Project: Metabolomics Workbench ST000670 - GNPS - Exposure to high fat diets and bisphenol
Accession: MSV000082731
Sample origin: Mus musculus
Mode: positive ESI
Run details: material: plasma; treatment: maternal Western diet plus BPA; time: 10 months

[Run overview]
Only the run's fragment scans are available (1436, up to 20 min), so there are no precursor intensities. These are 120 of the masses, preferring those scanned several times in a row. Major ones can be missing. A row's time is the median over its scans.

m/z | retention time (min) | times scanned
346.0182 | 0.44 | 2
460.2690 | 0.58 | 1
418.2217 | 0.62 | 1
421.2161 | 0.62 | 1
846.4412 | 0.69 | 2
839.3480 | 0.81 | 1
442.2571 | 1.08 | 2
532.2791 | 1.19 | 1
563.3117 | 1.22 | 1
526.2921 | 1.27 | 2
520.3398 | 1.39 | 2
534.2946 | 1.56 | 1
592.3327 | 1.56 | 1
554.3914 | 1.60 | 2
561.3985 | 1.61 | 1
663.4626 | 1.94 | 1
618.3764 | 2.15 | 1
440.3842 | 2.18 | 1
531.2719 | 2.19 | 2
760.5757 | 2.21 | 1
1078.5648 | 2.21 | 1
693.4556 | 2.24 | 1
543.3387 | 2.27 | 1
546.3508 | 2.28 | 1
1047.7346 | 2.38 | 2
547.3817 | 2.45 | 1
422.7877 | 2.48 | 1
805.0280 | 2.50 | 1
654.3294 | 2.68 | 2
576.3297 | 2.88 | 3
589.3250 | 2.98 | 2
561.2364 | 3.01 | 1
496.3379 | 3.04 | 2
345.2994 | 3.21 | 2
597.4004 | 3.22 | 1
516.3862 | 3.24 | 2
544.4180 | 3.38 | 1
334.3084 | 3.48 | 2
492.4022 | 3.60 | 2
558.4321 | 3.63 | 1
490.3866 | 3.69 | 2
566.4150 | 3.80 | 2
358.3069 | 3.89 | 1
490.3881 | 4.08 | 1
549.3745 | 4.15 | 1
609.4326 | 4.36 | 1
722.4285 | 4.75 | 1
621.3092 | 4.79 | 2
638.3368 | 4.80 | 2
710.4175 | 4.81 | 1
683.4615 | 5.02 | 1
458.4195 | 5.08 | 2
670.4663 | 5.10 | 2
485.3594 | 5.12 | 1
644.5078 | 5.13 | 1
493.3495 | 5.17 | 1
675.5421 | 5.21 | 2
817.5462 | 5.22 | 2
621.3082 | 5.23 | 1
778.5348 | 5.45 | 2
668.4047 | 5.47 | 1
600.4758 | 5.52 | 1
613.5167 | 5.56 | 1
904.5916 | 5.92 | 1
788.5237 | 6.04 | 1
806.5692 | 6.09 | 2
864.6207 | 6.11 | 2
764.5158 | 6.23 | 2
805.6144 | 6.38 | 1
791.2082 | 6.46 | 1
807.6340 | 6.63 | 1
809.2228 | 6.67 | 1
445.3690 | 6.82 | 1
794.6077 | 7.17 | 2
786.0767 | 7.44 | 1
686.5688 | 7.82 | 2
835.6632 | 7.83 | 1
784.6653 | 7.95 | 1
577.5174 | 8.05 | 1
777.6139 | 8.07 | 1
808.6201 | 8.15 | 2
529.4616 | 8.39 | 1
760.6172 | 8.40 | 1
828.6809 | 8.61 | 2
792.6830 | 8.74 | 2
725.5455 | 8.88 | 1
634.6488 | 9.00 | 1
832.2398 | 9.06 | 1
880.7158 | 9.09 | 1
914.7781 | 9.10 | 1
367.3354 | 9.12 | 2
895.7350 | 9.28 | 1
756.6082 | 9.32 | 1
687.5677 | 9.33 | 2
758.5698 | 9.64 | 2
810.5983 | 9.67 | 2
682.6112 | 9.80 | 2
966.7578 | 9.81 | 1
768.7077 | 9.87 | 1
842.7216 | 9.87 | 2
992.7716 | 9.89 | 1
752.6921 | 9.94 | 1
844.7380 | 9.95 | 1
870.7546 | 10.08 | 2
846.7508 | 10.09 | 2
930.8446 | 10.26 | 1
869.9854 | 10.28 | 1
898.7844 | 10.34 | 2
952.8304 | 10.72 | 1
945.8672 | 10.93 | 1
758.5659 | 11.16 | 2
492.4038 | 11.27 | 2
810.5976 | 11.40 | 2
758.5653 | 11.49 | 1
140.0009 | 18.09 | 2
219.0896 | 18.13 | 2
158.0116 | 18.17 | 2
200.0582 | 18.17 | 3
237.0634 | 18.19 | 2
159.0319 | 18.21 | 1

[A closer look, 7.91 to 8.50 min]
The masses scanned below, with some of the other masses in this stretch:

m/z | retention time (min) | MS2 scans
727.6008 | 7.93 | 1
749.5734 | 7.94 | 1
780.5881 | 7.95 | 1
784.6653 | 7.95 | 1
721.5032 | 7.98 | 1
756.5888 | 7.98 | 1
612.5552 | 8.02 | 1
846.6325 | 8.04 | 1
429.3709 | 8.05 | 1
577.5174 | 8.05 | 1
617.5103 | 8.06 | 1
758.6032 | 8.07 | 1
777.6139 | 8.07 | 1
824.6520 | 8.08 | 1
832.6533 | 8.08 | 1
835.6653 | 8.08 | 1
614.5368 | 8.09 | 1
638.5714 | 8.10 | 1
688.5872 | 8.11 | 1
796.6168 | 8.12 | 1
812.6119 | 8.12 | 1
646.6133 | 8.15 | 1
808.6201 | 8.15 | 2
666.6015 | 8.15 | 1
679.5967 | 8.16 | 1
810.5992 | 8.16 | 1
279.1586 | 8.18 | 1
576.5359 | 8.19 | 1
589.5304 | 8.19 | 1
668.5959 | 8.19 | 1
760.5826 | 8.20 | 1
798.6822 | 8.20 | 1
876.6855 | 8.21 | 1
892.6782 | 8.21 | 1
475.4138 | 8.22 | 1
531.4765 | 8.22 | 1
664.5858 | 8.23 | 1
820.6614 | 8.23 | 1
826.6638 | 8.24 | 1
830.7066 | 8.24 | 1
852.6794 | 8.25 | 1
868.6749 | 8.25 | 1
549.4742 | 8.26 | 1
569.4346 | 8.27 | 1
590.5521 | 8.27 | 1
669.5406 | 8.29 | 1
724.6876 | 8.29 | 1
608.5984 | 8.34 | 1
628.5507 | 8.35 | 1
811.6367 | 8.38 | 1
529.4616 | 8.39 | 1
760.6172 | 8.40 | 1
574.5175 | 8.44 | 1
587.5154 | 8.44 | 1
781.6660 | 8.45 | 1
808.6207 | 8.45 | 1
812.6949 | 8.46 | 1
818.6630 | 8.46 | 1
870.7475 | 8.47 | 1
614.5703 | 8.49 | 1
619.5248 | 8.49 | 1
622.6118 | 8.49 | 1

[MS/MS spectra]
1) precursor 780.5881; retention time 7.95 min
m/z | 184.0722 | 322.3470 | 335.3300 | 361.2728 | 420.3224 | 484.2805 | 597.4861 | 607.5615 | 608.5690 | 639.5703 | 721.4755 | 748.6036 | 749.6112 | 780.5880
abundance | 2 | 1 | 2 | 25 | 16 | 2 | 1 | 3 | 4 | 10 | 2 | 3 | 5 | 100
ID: Ion formula C45H83NO7P+; adduct and structure open. Class: Glycerophospholipids.
Assigned peaks: m/z 184.0722 C5H15NO4P+; m/z 322.3470 C22H44N+; m/z 335.3300 C23H43O+; m/z 361.2728 C23H37O3+; m/z 420.3224 C22H47NO4P+; m/z 484.2805 C25H43NO6P+; m/z 639.5703 C43H75O3+; m/z 780.5880 C45H83NO7P+ (precursor)

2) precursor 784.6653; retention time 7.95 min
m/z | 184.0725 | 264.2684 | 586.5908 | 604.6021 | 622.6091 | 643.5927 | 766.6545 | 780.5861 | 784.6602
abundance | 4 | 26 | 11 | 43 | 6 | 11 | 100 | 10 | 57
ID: Ion formula C46H90NO8+; adduct and structure open. Class: Sphingolipids.
Assigned peaks: m/z 264.2684 C18H34N+; m/z 586.5908 C40H76NO+; m/z 604.6021 C40H78NO2+; m/z 622.6091 C40H80NO3+; m/z 766.6545 C46H88NO7+ (H2O lost); m/z 784.6602 C46H90NO8+ (precursor)

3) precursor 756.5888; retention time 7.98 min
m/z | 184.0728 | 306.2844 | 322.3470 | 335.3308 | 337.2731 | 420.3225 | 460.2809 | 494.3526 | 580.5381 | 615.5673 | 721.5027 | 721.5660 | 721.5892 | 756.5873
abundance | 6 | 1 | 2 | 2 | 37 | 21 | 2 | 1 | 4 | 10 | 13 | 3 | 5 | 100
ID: Ion formula C43H83NO7P+; adduct and structure open. Class: Glycerophospholipids.
Assigned peaks: m/z 184.0728 C5H15NO4P+; m/z 322.3470 C22H44N+; m/z 335.3308 C23H43O+; m/z 337.2731 C21H37O3+; m/z 420.3225 C22H47NO4P+; m/z 460.2809 C23H43NO6P+; m/z 615.5673 C41H75O3+; m/z 756.5873 C43H83NO7P+ (precursor)

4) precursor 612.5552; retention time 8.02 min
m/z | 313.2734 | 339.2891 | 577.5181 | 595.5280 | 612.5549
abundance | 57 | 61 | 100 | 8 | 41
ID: DG 16:0_18:1, C37H70O5, [M+NH4]+; diacylglycerol by its class-specific fragments.
Assigned peaks: m/z 313.2734 C19H37O3+; m/z 339.2891 C21H39O3+; m/z 577.5181 C37H69O4+ (H2O + NH3 lost); m/z 595.5280 C37H71O5+ (NH3 lost); m/z 612.5549 C37H74NO5+ (precursor)

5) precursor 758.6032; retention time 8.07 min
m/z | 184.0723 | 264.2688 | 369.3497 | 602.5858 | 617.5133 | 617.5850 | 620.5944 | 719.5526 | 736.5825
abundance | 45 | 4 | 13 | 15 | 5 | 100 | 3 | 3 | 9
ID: Ion formula C43H85NO7P+; adduct and structure open. Class: Glycerophospholipids.
Assigned peaks: m/z 184.0723 C5H15NO4P+; m/z 369.3497 C27H45+; m/z 602.5858 C40H76NO2+; m/z 617.5850 C41H77O3+

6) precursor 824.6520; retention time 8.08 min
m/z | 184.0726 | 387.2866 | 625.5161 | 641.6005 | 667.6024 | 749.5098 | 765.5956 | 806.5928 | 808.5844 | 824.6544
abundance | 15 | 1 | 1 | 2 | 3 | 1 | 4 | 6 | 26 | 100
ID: ether phosphatidylcholine; PC O-40:4; C48H90NO7P; [M+H]+.
Assigned peaks: m/z 184.0726 C5H15NO4P+; m/z 625.5161 C34H74O7P+; m/z 667.6024 C45H79O3+; m/z 824.6544 C48H91NO7P+ (precursor)

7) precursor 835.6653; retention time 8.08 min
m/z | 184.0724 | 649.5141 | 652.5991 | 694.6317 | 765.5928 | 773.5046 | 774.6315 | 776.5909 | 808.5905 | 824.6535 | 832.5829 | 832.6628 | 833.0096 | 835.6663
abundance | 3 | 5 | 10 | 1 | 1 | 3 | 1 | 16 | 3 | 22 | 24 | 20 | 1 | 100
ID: Ion formula C47H93N2NaO6P+; adduct and structure open.

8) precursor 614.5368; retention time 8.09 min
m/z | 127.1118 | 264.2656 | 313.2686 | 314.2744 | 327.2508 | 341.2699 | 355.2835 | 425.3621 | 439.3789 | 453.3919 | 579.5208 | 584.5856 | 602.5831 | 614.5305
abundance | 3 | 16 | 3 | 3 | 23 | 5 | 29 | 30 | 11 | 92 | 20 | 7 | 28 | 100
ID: Ion formula probably C36H72NO6+.
Assigned peaks: m/z 327.2508 C19H35O4+; m/z 355.2835 C21H39O4+; m/z 425.3621 C26H49O4+; m/z 439.3789 C27H51O4+; m/z 453.3919 C28H53O4+; m/z 614.5305 C36H72NO6+ (precursor)

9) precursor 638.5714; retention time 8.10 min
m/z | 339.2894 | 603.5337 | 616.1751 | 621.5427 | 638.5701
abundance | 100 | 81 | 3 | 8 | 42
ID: diacylglycerol; DG 18:1_18:1; C39H72O5; [M+NH4]+.
Assigned peaks: m/z 339.2894 C21H39O3+; m/z 603.5337 C39H71O4+ (H2O + NH3 lost); m/z 621.5427 C39H73O5+ (NH3 lost); m/z 638.5701 C39H76NO5+ (precursor)

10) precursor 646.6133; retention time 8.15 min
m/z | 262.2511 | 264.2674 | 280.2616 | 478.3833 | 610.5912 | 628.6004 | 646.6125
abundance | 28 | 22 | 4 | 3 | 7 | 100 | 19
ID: Ion formula C42H80NO3+; adduct and structure open.
Assigned peaks: m/z 262.2511 C18H32N+; m/z 264.2674 C18H34N+; m/z 280.2616 C18H34NO+; m/z 610.5912 C42H76NO+ (2 H2O lost); m/z 628.6004 C42H78NO2+ (H2O lost); m/z 646.6125 C42H80NO3+ (precursor)

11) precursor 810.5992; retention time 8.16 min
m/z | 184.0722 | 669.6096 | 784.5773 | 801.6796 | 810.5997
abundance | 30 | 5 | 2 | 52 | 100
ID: Lipid: PC 38:4 (C46H84NO8P, [M+H]+).
Assigned peaks: m/z 184.0722 C5H15NO4P+; m/z 810.5997 C46H85NO8P+ (precursor)

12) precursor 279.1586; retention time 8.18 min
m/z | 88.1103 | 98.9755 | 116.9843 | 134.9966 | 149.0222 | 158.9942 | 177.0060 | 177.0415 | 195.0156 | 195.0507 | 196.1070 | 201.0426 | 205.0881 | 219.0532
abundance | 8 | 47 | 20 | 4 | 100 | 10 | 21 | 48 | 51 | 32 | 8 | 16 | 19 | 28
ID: Likely formula C16H22O4 ([M+H]+, ion C16H23O4+). Much of the strong signal is not assigned to this ion.

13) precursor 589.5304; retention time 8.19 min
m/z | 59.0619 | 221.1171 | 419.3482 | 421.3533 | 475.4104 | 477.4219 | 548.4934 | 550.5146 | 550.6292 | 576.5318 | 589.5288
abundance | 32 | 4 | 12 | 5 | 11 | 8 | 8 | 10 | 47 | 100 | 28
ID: Ion formula C37H69N2O3+; adduct and structure open. This ion alone may not settle the call. Much of the strong signal is not assigned to this ion.

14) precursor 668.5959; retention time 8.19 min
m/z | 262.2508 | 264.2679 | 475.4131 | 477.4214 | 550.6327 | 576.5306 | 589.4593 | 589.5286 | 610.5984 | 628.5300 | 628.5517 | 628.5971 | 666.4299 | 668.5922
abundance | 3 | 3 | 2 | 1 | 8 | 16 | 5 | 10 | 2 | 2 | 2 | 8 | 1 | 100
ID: Likely formula C42H79NO3 ([M+Na]+, ion C42H79NNaO3+). This scan alone may not settle the call.
Assigned peaks: m/z 262.2508 C16H33NNa+; m/z 264.2679 C18H34N+; m/z 576.5306 C35H71NNaO3+ (C7H8 lost); m/z 668.5922 C42H79NNaO3+ (precursor)

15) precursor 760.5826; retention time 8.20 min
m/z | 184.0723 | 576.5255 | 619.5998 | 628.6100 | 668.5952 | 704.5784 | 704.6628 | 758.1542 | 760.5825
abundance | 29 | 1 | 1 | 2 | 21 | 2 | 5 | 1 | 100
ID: Lipid: PC 34:1 (C42H82NO8P, [M+H]+).
Assigned peaks: m/z 184.0723 C5H15NO4P+; m/z 619.5998 C41H79O3+; m/z 760.5825 C42H83NO8P+ (precursor)

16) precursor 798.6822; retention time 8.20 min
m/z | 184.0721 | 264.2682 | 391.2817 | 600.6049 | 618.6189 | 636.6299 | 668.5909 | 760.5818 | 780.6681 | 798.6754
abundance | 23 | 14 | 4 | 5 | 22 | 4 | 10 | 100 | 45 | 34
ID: Ion formula C47H92NO8+; adduct and structure open.
Assigned peaks: m/z 264.2682 C18H34N+; m/z 391.2817 C24H39O4+; m/z 600.6049 C41H78NO+; m/z 618.6189 C41H80NO2+; m/z 636.6299 C41H82NO3+; m/z 780.6681 C47H90NO7+ (H2O lost); m/z 798.6754 C47H92NO8+ (precursor)

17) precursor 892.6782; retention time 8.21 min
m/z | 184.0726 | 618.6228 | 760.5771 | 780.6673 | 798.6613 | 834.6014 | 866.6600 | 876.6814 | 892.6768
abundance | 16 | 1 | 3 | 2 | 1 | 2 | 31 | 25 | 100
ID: PC 44:5, C52H94NO8P, [M+H]+; phosphatidylcholine by its class-specific fragments. Only the total of carbons and double bonds is known.
Assigned peaks: m/z 184.0726 C5H15NO4P+; m/z 760.5771 C49H79NO3P+; m/z 834.6014 C48H85NO8P+ (C4H10 lost); m/z 866.6600 C50H93NO8P+ (C2H2 lost); m/z 892.6768 C52H95NO8P+ (precursor)

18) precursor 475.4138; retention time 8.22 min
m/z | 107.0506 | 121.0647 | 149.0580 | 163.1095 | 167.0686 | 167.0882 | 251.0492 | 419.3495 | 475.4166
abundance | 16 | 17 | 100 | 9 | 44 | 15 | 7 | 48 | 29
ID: Ion formula probably C31H55O3+. This scan alone may not settle the call. Much of the strong signal is not assigned to this ion.

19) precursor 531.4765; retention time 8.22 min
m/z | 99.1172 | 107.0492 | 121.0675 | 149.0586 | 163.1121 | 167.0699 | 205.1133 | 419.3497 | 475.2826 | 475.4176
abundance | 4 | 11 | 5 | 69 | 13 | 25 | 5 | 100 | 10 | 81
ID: Likely Irganox 1076, CCCCCCCCCCCCCCCCCCOC(=O)CCc1cc(C(C)(C)C)c(O)c(C(C)(C)C)c1 or a close isomer (C35H62O3, [M+H]+). Class: Fatty Acyls.
Assigned peaks: m/z 99.1172 C7H15+; m/z 107.0492 C7H7O+; m/z 149.0586 C9H9O2+; m/z 163.1121 C11H15O+; m/z 167.0699 C9H11O3+; m/z 419.3497 C27H47O3+

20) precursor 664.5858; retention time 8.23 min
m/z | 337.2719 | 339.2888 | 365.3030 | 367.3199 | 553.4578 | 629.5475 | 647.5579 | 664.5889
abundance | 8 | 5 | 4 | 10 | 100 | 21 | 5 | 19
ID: Ion formula C41H78NO5+; adduct and structure open. Much of the strong signal is not assigned to this ion.

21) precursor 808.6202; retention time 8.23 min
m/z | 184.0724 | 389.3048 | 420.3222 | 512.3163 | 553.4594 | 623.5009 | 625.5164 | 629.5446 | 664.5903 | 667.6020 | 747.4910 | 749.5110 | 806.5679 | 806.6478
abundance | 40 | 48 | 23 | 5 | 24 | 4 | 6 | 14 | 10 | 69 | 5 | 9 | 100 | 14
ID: Ion formula probably C47H87NO7P+.
Assigned peaks: m/z 184.0724 C5H15NO4P+; m/z 389.3048 C25H41O3+; m/z 420.3222 C22H47NO4P+; m/z 623.5009 C34H72O7P+; m/z 667.6020 C45H79O3+

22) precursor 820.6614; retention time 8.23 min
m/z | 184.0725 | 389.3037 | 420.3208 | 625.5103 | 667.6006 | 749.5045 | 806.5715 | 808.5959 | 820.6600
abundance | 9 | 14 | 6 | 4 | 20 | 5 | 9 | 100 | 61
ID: Ion formula C47H91NNaO8+; adduct and structure open. This ion alone may not settle the call. Much of the strong signal is not assigned to this ion.

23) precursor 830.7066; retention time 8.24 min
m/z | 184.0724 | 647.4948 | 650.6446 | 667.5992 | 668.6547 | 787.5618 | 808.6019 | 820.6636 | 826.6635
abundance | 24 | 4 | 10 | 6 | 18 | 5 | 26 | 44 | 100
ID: Ion formula probably C48H96NO9+. Much of the strong signal is not assigned to this ion.

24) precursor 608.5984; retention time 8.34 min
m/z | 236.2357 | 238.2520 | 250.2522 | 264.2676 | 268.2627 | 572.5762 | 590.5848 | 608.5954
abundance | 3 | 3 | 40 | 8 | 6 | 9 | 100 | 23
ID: Likely formula C39H77NO3 ([M+H]+, ion C39H78NO3+). Class: Sphingolipids.
Assigned peaks: m/z 250.2522 C17H32N+; m/z 264.2676 C18H34N+; m/z 268.2627 C17H34NO+; m/z 572.5762 C39H74NO+ (2 H2O lost); m/z 590.5848 C39H76NO2+ (H2O lost); m/z 608.5954 C39H78NO3+ (precursor)

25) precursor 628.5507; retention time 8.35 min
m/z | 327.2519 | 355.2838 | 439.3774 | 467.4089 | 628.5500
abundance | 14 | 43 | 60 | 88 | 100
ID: Level 3: TG 34:0 | C37H70O6 | [M+NH4]+.
Assigned peaks: m/z 327.2519 C19H35O4+; m/z 355.2838 C21H39O4+; m/z 439.3774 C27H51O4+; m/z 467.4089 C29H55O4+; m/z 628.5500 C37H74NO6+ (precursor)

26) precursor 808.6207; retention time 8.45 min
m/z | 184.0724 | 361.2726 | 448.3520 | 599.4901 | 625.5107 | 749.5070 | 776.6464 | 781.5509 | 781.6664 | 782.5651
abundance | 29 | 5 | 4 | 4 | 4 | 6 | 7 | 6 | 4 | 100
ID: Ion formula probably C47H87NO7P+.

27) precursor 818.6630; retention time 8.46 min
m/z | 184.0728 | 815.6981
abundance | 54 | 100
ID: Level 3: PC 38:0 | C46H92NO8P | [M+H]+.
Assigned peaks: m/z 184.0728 C5H15NO4P+

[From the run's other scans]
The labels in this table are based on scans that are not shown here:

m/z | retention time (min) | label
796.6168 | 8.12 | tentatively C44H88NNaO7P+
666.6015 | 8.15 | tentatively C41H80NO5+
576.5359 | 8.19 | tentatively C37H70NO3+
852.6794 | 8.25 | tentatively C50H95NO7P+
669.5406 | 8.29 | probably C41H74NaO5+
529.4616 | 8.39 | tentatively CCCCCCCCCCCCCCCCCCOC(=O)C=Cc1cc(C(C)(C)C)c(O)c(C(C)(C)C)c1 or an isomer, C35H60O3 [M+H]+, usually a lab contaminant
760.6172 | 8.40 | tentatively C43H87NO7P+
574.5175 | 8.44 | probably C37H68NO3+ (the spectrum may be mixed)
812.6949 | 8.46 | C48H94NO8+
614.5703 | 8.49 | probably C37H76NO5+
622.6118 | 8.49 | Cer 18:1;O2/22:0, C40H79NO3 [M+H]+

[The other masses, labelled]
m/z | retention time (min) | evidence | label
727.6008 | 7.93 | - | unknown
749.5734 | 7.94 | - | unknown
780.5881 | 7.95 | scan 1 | C45H83NO7P+
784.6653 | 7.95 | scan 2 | C46H90NO8+
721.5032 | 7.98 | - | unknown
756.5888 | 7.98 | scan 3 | C43H83NO7P+
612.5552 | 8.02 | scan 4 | DG 16:0_18:1, C37H70O5 [M+NH4]+
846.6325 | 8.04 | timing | probably [M+Na]+ of the molecule that gives 824.6520 (PC O-40:4)
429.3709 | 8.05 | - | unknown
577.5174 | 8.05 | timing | probably [M+H-H2O]+ of the molecule that gives 612.5552 (DG 16:0_18:1)
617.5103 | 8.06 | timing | probably [M+Na]+ of the molecule that gives 612.5552 (DG 16:0_18:1)
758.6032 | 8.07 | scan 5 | C43H85NO7P+
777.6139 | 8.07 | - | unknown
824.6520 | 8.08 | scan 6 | PC O-40:4, C48H90NO7P [M+H]+
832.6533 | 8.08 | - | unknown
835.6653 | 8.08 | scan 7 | probably C47H93N2NaO6P+
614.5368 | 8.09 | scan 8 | tentatively C36H72NO6+
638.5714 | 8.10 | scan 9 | DG 18:1_18:1, C39H72O5 [M+NH4]+
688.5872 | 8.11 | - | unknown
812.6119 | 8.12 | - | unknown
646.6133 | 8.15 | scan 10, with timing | probably [M+H]+ of the molecule that gives 668.5959 (C42H79NO3)
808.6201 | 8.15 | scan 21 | tentatively C47H87NO7P+
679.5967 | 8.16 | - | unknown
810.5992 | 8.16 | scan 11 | PC 38:4, C46H84NO8P [M+H]+
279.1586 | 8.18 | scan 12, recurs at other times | probably C16H22O4 [M+H]+ (the spectrum may be mixed) (perhaps background, or a peak's tail)
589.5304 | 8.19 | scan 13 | probably C37H69N2O3+ (the spectrum may be mixed)
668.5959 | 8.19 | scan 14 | probably C42H79NO3 [M+Na]+
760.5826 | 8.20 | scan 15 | PC 34:1, C42H82NO8P [M+H]+
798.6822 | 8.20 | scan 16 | C47H92NO8+
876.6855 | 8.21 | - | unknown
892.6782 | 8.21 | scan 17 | PC 44:5, C52H94NO8P [M+H]+
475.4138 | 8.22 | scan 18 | tentatively C31H55O3+ (the spectrum may be mixed)
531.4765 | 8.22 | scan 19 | likely Irganox 1076 or an isomer, C35H62O3 [M+H]+, usually a lab contaminant
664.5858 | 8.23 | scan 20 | probably C41H78NO5+ (the spectrum may be mixed)
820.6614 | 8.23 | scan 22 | probably C47H91NNaO8+ (the spectrum may be mixed)
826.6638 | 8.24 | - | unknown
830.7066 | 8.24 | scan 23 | tentatively C48H96NO9+ (the spectrum may be mixed)
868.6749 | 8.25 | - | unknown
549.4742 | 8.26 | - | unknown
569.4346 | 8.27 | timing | probably [M+K]+ of the molecule that gives 531.4765 (likely Irganox 1076 or an isomer), usually a lab contaminant
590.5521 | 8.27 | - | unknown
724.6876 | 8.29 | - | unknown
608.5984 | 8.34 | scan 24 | probably C39H77NO3 [M+H]+
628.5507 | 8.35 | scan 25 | TG 34:0, C37H70O6 [M+NH4]+
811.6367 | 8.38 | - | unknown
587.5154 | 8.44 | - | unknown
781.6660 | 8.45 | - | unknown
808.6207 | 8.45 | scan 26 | tentatively C47H87NO7P+
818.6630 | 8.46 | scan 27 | PC 38:0, C46H92NO8P [M+H]+
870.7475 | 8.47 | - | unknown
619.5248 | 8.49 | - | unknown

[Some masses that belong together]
- At 8.02 min, 3 masses probably come from one molecule, DG 16:0_18:1 (C37H70O5): 612.5552 [M+NH4]+, 617.5103 [M+Na]+ and 577.5174 [M+H-H2O]+.
- At 8.08 min, 2 masses probably come from one molecule, PC O-40:4 (C48H90NO7P): 824.6520 [M+H]+ and 846.6325 [M+Na]+.
- At 8.19 min, 2 masses probably come from one molecule, C42H79NO3: 668.5959 [M+Na]+ and 646.6133 [M+H]+.
- At 8.22 min, 2 masses probably come from one molecule, likely Irganox 1076 or an isomer (C35H62O3), usually a lab contaminant: 531.4765 [M+H]+ and 569.4346 [M+K]+.